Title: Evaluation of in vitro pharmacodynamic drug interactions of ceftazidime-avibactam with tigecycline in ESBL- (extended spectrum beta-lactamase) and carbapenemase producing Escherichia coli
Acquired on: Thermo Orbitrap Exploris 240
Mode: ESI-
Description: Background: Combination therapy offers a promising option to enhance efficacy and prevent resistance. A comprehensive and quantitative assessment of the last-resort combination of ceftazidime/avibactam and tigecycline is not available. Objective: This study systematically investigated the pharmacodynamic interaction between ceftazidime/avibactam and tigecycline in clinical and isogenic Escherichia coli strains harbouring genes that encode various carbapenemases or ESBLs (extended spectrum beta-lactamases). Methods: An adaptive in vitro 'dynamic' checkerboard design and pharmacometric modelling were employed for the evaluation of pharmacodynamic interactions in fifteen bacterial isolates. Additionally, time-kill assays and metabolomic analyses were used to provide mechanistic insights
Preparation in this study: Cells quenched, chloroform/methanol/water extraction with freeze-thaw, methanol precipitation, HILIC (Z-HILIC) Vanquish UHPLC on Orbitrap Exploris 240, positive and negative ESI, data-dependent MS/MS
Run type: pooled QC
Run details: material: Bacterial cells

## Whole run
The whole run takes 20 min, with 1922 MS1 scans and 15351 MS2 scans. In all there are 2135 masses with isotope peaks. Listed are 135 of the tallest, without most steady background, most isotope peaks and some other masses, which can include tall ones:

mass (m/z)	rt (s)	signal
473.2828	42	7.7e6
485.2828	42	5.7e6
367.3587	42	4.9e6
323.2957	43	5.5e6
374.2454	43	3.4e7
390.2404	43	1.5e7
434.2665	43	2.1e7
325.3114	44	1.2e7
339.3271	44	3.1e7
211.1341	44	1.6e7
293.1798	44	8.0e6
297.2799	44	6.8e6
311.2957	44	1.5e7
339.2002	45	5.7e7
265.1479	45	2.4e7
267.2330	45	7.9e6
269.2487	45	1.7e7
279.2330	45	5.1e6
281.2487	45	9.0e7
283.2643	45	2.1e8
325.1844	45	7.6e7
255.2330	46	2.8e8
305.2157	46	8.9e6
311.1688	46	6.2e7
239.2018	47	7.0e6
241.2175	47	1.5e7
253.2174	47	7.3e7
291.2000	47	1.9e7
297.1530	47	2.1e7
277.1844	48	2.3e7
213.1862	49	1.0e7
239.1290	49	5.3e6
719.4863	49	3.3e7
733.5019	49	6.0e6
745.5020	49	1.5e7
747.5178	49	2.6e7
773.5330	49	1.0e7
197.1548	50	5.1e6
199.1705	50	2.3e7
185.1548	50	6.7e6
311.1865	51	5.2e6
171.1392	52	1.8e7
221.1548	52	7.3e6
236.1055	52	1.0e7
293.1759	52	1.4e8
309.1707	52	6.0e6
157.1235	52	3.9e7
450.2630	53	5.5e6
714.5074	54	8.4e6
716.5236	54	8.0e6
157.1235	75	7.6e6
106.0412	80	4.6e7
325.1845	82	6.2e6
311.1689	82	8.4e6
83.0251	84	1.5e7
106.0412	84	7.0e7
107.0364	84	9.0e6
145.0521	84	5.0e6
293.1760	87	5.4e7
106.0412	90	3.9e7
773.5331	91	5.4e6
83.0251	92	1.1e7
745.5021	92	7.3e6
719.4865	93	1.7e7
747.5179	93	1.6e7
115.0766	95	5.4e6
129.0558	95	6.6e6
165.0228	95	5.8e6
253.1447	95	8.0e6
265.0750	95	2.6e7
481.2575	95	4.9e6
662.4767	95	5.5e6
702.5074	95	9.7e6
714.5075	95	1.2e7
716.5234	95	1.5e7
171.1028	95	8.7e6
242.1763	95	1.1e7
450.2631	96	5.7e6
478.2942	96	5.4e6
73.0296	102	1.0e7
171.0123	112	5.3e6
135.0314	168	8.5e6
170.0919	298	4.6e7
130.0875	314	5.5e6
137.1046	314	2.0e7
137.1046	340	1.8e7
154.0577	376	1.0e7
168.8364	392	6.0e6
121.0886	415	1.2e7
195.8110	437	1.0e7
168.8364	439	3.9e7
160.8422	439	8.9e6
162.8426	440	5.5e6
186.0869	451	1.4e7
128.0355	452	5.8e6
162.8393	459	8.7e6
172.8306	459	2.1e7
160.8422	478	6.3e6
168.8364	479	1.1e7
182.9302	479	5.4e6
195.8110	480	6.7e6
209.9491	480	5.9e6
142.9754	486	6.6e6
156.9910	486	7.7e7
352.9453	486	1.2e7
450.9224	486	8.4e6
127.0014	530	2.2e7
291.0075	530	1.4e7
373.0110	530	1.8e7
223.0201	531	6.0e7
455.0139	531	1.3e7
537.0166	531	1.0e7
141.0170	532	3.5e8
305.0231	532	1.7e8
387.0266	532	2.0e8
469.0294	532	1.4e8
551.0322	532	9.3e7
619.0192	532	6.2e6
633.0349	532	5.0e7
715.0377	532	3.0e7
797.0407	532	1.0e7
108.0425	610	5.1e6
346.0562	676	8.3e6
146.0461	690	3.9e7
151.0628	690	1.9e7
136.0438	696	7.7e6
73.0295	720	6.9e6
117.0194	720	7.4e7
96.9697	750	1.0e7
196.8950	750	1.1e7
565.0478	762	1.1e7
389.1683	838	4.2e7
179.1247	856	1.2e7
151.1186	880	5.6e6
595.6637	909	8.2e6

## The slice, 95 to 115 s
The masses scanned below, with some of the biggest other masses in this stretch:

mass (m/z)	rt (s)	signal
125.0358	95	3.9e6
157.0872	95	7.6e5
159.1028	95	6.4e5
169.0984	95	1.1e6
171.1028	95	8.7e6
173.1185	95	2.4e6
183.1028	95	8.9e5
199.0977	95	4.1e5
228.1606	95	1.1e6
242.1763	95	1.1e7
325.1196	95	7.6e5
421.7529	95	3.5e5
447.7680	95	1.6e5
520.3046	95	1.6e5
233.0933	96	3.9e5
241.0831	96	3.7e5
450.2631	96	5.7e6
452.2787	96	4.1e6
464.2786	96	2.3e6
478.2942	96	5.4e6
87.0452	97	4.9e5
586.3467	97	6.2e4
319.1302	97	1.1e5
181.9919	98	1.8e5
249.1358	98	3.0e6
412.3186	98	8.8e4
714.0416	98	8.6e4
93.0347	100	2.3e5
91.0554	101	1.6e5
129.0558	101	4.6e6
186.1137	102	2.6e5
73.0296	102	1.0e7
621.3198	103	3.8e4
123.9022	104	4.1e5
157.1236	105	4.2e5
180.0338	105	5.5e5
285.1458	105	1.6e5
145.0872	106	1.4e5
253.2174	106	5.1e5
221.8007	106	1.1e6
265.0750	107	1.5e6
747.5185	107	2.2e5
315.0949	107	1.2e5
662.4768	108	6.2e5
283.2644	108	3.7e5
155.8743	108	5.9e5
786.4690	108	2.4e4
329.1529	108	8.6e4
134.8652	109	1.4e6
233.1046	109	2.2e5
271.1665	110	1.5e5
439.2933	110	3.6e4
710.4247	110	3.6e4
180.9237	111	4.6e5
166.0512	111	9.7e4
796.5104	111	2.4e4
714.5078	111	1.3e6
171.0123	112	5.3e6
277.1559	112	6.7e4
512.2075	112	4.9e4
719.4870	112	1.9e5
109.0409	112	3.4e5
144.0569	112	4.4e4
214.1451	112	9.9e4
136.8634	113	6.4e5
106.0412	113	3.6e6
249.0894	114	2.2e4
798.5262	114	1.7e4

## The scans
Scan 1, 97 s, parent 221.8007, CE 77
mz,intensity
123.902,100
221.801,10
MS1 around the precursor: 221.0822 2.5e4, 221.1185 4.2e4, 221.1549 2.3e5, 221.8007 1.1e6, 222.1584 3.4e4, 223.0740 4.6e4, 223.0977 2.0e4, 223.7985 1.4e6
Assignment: Likely inorganic or metal-containing ion. (p = 0.65)

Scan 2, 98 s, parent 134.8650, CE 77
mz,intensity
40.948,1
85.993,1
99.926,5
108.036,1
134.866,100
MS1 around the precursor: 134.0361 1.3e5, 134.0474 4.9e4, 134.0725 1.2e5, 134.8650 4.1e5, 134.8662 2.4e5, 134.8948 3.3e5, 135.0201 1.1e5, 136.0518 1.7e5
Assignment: Likely inorganic or metal-containing ion. (p = 0.65) The spectrum may be mixed.

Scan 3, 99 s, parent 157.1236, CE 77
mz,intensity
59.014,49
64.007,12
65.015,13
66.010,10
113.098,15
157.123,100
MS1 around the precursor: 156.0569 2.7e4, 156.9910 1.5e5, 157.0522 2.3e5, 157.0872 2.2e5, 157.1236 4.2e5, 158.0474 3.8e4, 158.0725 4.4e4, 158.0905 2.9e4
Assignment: C9H17O2-; most likely C9H18O2 as [M-H]-. No structure assigned. (p = 0.78) The spectrum may be mixed.
Peaks: 157.123 C9H17O2- precursor; 113.098 C7H13O- (C2H4O lost); 59.014 C2H3O2- (C7H14 lost)
Candidates for C9H18O2 [M-H]-, with the chance of each: Heptyl acetate, CCCCCCCOC(C)=O (0.28); not listed (0.72)

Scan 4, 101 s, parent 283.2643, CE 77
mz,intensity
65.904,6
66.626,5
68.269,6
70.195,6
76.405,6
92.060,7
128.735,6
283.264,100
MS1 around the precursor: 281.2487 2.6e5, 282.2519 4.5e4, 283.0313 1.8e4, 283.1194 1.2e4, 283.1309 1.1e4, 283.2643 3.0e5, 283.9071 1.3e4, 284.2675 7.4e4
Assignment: Composition C18H35O2-; not identified further. A better scan would help confirm this.

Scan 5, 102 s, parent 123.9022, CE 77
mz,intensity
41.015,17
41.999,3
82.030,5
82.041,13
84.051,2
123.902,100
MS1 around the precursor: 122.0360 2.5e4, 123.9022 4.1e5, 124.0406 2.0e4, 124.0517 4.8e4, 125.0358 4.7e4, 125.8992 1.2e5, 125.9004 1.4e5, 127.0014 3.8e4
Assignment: No annotation.

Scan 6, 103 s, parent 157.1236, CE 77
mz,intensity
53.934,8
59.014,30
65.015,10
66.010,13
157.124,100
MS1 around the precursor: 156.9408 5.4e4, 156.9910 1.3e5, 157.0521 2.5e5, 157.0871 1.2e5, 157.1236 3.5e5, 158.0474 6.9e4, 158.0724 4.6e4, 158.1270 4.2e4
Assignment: C9H17O2-; most likely C9H18O2 as [M-H]-. No structure assigned. The spectrum may be mixed.

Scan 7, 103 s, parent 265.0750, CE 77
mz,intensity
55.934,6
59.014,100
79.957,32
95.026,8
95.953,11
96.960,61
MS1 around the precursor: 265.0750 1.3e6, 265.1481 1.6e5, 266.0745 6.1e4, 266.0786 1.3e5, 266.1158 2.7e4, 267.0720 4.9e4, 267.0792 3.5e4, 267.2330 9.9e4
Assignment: Ion formula probably C10H17O6S-. (p = 0.72).
Peaks: 96.960 HO4S- (C10H16O2 lost); 59.014 C2H3O2-

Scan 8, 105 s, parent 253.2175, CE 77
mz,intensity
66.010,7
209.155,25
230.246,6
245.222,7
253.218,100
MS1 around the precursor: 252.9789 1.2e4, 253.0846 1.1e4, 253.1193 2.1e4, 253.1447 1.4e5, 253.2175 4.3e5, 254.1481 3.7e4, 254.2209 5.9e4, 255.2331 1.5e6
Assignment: Composition C16H29O2-; not identified further. May be an in-source fragment. (p = 1.00).
Peaks: 253.218 C16H29O2- precursor; 209.155 C13H21O2- (C3H8 lost)

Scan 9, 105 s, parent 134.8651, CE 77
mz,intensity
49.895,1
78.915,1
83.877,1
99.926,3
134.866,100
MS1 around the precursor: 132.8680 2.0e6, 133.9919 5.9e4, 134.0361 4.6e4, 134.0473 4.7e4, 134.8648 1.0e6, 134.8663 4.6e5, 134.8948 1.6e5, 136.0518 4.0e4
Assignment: Likely inorganic or metal-containing ion. (p = 0.65)

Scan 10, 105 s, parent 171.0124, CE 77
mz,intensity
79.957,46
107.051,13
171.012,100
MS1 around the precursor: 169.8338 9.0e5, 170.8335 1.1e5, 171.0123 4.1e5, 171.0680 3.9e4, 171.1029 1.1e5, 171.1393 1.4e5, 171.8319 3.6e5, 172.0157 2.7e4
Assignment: Likely p-Toluenesulfonic acid, Cc1ccc(S(=O)(=O)O)cc1 (C7H8O3S, [M-H]-). (p = 0.88).
Peaks: 171.012 C7H7O3S- precursor; 107.051 C7H7O- (O2S lost)
Candidates for C7H8O3S [M-H]-, with the chance of each: p-Toluenesulfonic acid, Cc1ccc(S(=O)(=O)O)cc1 (0.88); 2-Methylbenzenesulfonic acid, Cc1ccccc1S(=O)(=O)O (0.05); not listed (0.07)

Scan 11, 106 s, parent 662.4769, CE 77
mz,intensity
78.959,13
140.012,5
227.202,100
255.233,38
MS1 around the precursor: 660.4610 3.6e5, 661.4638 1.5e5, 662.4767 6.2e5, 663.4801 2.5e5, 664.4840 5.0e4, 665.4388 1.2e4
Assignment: PE 14:0_16:0, C35H70NO8P, [M-H]-; phosphatidylethanolamine by its class-specific fragments. Branching and the place of the chain on the backbone are not determined.
Peaks: 255.233 C16H31O2-; 227.202 C14H27O2-; 140.012 C2H7NO4P-; 78.959 O3P-

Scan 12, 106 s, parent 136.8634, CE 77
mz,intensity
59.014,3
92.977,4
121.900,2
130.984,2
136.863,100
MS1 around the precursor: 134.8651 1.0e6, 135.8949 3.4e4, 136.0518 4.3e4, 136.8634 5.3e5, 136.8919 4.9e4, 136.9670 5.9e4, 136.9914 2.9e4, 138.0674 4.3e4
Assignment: Likely inorganic or metal-containing ion. (p = 0.80)

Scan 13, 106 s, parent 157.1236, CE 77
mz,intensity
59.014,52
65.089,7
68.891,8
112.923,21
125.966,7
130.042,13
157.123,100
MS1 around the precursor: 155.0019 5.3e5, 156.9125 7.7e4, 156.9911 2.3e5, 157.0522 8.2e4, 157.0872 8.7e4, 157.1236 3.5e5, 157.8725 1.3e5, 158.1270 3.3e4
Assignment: C9H17O2-; most likely C9H18O2 as [M-H]-. No structure assigned. The spectrum may be mixed.

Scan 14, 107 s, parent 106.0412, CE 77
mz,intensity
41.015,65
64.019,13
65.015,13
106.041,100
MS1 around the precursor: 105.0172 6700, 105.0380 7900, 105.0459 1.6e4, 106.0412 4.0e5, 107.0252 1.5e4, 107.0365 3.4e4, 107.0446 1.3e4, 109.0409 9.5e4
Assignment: Composition C5H4N3-; not identified further. (p = 1.00).
Peaks: 106.041 C5H4N3- precursor; 65.015 C3HN2- (C2H3N lost); 64.019 C4H2N- (CH2N2 lost)

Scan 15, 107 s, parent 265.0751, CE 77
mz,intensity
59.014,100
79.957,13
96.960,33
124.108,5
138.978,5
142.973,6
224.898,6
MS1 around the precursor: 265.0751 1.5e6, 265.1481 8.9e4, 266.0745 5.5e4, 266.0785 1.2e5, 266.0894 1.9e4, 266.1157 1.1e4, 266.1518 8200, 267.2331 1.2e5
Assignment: C10H17O6S-; most likely C10H18O6S as [M-H]-. No structure assigned. A better scan would help confirm this. (p = 0.79).
Peaks: 96.960 HO4S- (C10H16O2 lost); 59.014 C2H3O2-

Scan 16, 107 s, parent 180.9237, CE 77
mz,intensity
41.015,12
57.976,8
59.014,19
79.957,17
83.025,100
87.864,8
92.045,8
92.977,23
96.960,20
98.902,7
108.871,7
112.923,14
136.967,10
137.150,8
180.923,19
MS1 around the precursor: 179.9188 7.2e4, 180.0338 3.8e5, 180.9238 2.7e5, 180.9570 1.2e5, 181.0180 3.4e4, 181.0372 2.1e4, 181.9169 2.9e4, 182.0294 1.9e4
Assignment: Not annotated.

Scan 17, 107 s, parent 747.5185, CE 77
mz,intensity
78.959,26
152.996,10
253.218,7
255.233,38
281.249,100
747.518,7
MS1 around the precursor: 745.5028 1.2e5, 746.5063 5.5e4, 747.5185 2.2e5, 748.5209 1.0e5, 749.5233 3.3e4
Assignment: Fragments are those of a phosphatidylglycerol (or its isomer BMP). Mass fits PG 16:0_18:1, C40H77O10P, as [M-H]-.
Peaks: 747.518 C40H76O10P- precursor; 281.249 C18H33O2-; 255.233 C16H31O2-; 253.218 C16H29O2-; 152.996 C3H6O5P-; 78.959 O3P-

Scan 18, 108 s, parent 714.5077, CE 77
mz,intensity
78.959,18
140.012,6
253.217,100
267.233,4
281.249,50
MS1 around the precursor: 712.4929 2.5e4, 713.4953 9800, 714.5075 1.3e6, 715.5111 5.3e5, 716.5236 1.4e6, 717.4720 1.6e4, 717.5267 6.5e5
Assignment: Level 3: PE 16:1_18:1 | C39H74NO8P | [M-H]-.
Peaks: 281.249 C18H33O2-; 267.233 C17H31O2-; 253.217 C16H29O2-; 140.012 C2H7NO4P-; 78.959 O3P-

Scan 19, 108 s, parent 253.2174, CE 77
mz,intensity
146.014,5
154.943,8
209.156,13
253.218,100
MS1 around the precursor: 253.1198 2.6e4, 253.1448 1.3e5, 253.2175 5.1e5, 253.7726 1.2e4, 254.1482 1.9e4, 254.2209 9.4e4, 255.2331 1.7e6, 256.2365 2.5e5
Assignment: Composition C16H29O2-; not identified further. May be an in-source fragment. (p = 1.00).
Peaks: 253.218 C16H29O2- precursor; 209.156 C13H21O2- (C3H8 lost)

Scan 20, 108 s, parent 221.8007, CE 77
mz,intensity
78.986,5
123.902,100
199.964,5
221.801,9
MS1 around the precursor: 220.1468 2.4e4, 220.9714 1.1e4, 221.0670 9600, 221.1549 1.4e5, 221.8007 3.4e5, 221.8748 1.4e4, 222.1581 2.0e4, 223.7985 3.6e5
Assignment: Likely inorganic or metal-containing ion. (p = 0.65)

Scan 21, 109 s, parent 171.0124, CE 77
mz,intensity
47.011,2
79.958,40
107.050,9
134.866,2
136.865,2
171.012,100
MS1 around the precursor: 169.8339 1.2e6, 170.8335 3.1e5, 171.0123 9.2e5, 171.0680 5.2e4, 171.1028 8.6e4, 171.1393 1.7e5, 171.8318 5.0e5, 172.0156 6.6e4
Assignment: Composition C7H7O3S-; not identified further. (p = 1.00). Class: Benzene and substituted derivatives.
Peaks: 171.012 C7H7O3S- precursor; 107.050 C7H7O- (O2S lost)

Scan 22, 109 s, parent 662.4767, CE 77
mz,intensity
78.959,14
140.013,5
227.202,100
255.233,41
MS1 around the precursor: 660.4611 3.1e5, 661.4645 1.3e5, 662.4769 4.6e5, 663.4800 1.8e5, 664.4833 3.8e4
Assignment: PE 14:0_16:0, C35H70NO8P, [M-H]-; phosphatidylethanolamine by its class-specific fragments. Branching and the place of the chain on the backbone are not determined.
Peaks: 255.233 C16H31O2-; 227.202 C14H27O2-; 140.013 C2H7NO4P-; 78.959 O3P-

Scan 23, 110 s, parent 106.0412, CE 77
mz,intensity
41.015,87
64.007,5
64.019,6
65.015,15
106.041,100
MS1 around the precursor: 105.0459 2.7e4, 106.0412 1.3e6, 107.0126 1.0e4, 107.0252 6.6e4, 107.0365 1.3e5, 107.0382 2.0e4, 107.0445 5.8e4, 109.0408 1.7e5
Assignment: C5H4N3-; most likely C5H5N3 as [M-H]-. No structure assigned. (p = 0.90).
Peaks: 106.041 C5H4N3- precursor; 65.015 C3HN2- (C2H3N lost); 64.019 C4H2N- (CH2N2 lost)
Candidates for C5H5N3 [M-H]-, with the chance of each: 5-ethynyl-1H-imidazol-2-amine, C#Cc1cnc(N)[nH]1 (0.11); CC(CC#N)=NC#N (in silico) (0.04); not listed (0.85)

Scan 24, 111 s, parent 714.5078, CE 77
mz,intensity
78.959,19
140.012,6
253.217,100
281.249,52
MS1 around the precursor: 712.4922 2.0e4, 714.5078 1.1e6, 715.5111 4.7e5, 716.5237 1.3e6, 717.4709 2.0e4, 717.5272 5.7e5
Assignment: PE 16:1_18:1, C39H74NO8P, [M-H]-; phosphatidylethanolamine by its class-specific fragments.
Peaks: 281.249 C18H33O2-; 253.217 C16H29O2-; 140.012 C2H7NO4P-; 78.959 O3P-

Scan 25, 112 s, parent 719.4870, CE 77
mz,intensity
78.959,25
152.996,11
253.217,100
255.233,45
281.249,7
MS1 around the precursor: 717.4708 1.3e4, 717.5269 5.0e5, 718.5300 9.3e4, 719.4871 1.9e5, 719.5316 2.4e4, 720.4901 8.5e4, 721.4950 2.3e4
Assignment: The fragments point to phosphatidylglycerol (or its isomer BMP): PG 16:0_16:1, C38H73O10P, [M-H]-.
Peaks: 281.249 C18H33O2-; 255.233 C16H31O2-; 253.217 C16H29O2-; 152.996 C3H6O5P-; 78.959 O3P-

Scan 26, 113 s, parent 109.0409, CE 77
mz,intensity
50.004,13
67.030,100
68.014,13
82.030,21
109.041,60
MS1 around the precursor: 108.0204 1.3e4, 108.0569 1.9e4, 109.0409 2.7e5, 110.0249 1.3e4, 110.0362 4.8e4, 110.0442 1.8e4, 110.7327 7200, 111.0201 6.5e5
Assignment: C5H5N2O-; most likely C5H6N2O as [M-H]-. No structure assigned. (p = 0.98).
Peaks: 109.041 C5H5N2O- precursor; 82.030 C4H4NO- (HCN lost); 68.014 C3H2NO- (C2H3N lost); 67.030 C3H3N2- (C2H2O lost); 50.004 C3N- (C2H5NO lost)
Candidates for C5H6N2O [M-H]-, with the chance of each: N-[(Z)-2-cyanoethenyl]acetamide, CC(=O)NC=CC#N (0.36); N-(1-cyanoethenyl)acetamide, C=C(C#N)NC(C)=O (0.12); 1-Acetylimidazole, CC(=O)n1ccnc1 (0.04); not listed (0.48)

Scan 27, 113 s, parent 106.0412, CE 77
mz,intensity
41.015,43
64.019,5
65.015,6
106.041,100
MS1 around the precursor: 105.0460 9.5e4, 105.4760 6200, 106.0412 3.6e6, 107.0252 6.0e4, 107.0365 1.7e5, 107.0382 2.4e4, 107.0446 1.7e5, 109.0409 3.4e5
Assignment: Composition C5H4N3-; not identified further. (p = 1.00).
Peaks: 106.041 C5H4N3- precursor; 65.015 C3HN2- (C2H3N lost); 64.019 C4H2N- (CH2N2 lost)

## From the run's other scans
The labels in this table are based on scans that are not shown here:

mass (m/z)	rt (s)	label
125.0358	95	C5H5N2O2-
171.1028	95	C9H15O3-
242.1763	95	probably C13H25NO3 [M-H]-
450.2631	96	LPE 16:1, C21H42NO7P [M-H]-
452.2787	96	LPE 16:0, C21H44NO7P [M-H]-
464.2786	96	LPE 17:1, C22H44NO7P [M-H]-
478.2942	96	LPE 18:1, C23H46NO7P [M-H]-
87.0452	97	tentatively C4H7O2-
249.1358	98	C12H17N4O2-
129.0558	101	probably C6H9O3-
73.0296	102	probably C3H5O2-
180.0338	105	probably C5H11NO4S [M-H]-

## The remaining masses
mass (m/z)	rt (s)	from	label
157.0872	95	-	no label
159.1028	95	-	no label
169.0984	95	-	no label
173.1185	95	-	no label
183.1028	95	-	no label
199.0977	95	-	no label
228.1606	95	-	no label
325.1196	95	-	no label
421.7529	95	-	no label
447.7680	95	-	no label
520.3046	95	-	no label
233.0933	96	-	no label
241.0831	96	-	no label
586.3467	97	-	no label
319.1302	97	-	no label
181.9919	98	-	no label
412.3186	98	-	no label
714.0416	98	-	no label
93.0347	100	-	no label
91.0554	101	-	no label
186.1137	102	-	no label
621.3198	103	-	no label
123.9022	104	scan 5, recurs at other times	no label (perhaps background, or a peak's tail)
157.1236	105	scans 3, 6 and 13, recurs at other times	probably C9H18O2 [M-H]- (the spectrum may be mixed) (perhaps background, or a peak's tail)
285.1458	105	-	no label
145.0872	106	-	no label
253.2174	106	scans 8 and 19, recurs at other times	C16H29O2- (perhaps background, or a peak's tail)
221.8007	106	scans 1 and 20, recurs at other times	probably an inorganic or metal-containing ion (perhaps background, or a peak's tail)
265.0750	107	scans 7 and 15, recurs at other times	probably C10H18O6S [M-H]- (perhaps background, or a peak's tail)
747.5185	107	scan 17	PG 16:0_18:1 or its isomer BMP, C40H77O10P [M-H]-
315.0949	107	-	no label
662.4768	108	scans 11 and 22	PE 14:0_16:0, C35H70NO8P [M-H]-
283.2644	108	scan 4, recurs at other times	probably C18H35O2- (perhaps background, or a peak's tail)
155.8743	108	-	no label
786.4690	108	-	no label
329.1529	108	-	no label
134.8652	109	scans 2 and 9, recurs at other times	probably an inorganic or metal-containing ion (perhaps background, or a peak's tail)
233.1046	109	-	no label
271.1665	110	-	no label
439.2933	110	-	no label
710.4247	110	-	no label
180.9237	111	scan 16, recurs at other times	no label (perhaps background, or a peak's tail)
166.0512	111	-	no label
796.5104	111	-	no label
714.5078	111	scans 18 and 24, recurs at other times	PE 16:1_18:1, C39H74NO8P [M-H]- (perhaps background, or a peak's tail)
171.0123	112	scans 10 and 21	likely p-Toluenesulfonic acid, C7H8O3S [M-H]-, usually a lab contaminant
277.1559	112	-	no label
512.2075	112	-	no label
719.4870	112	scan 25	PG 16:0_16:1 or its isomer BMP, C38H73O10P [M-H]-
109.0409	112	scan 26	probably C5H6N2O [M-H]-
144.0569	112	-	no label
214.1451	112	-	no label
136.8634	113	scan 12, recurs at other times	probably an inorganic or metal-containing ion (perhaps background, or a peak's tail)
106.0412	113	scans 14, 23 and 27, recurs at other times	probably C5H5N3 [M-H]- (perhaps background, or a peak's tail)
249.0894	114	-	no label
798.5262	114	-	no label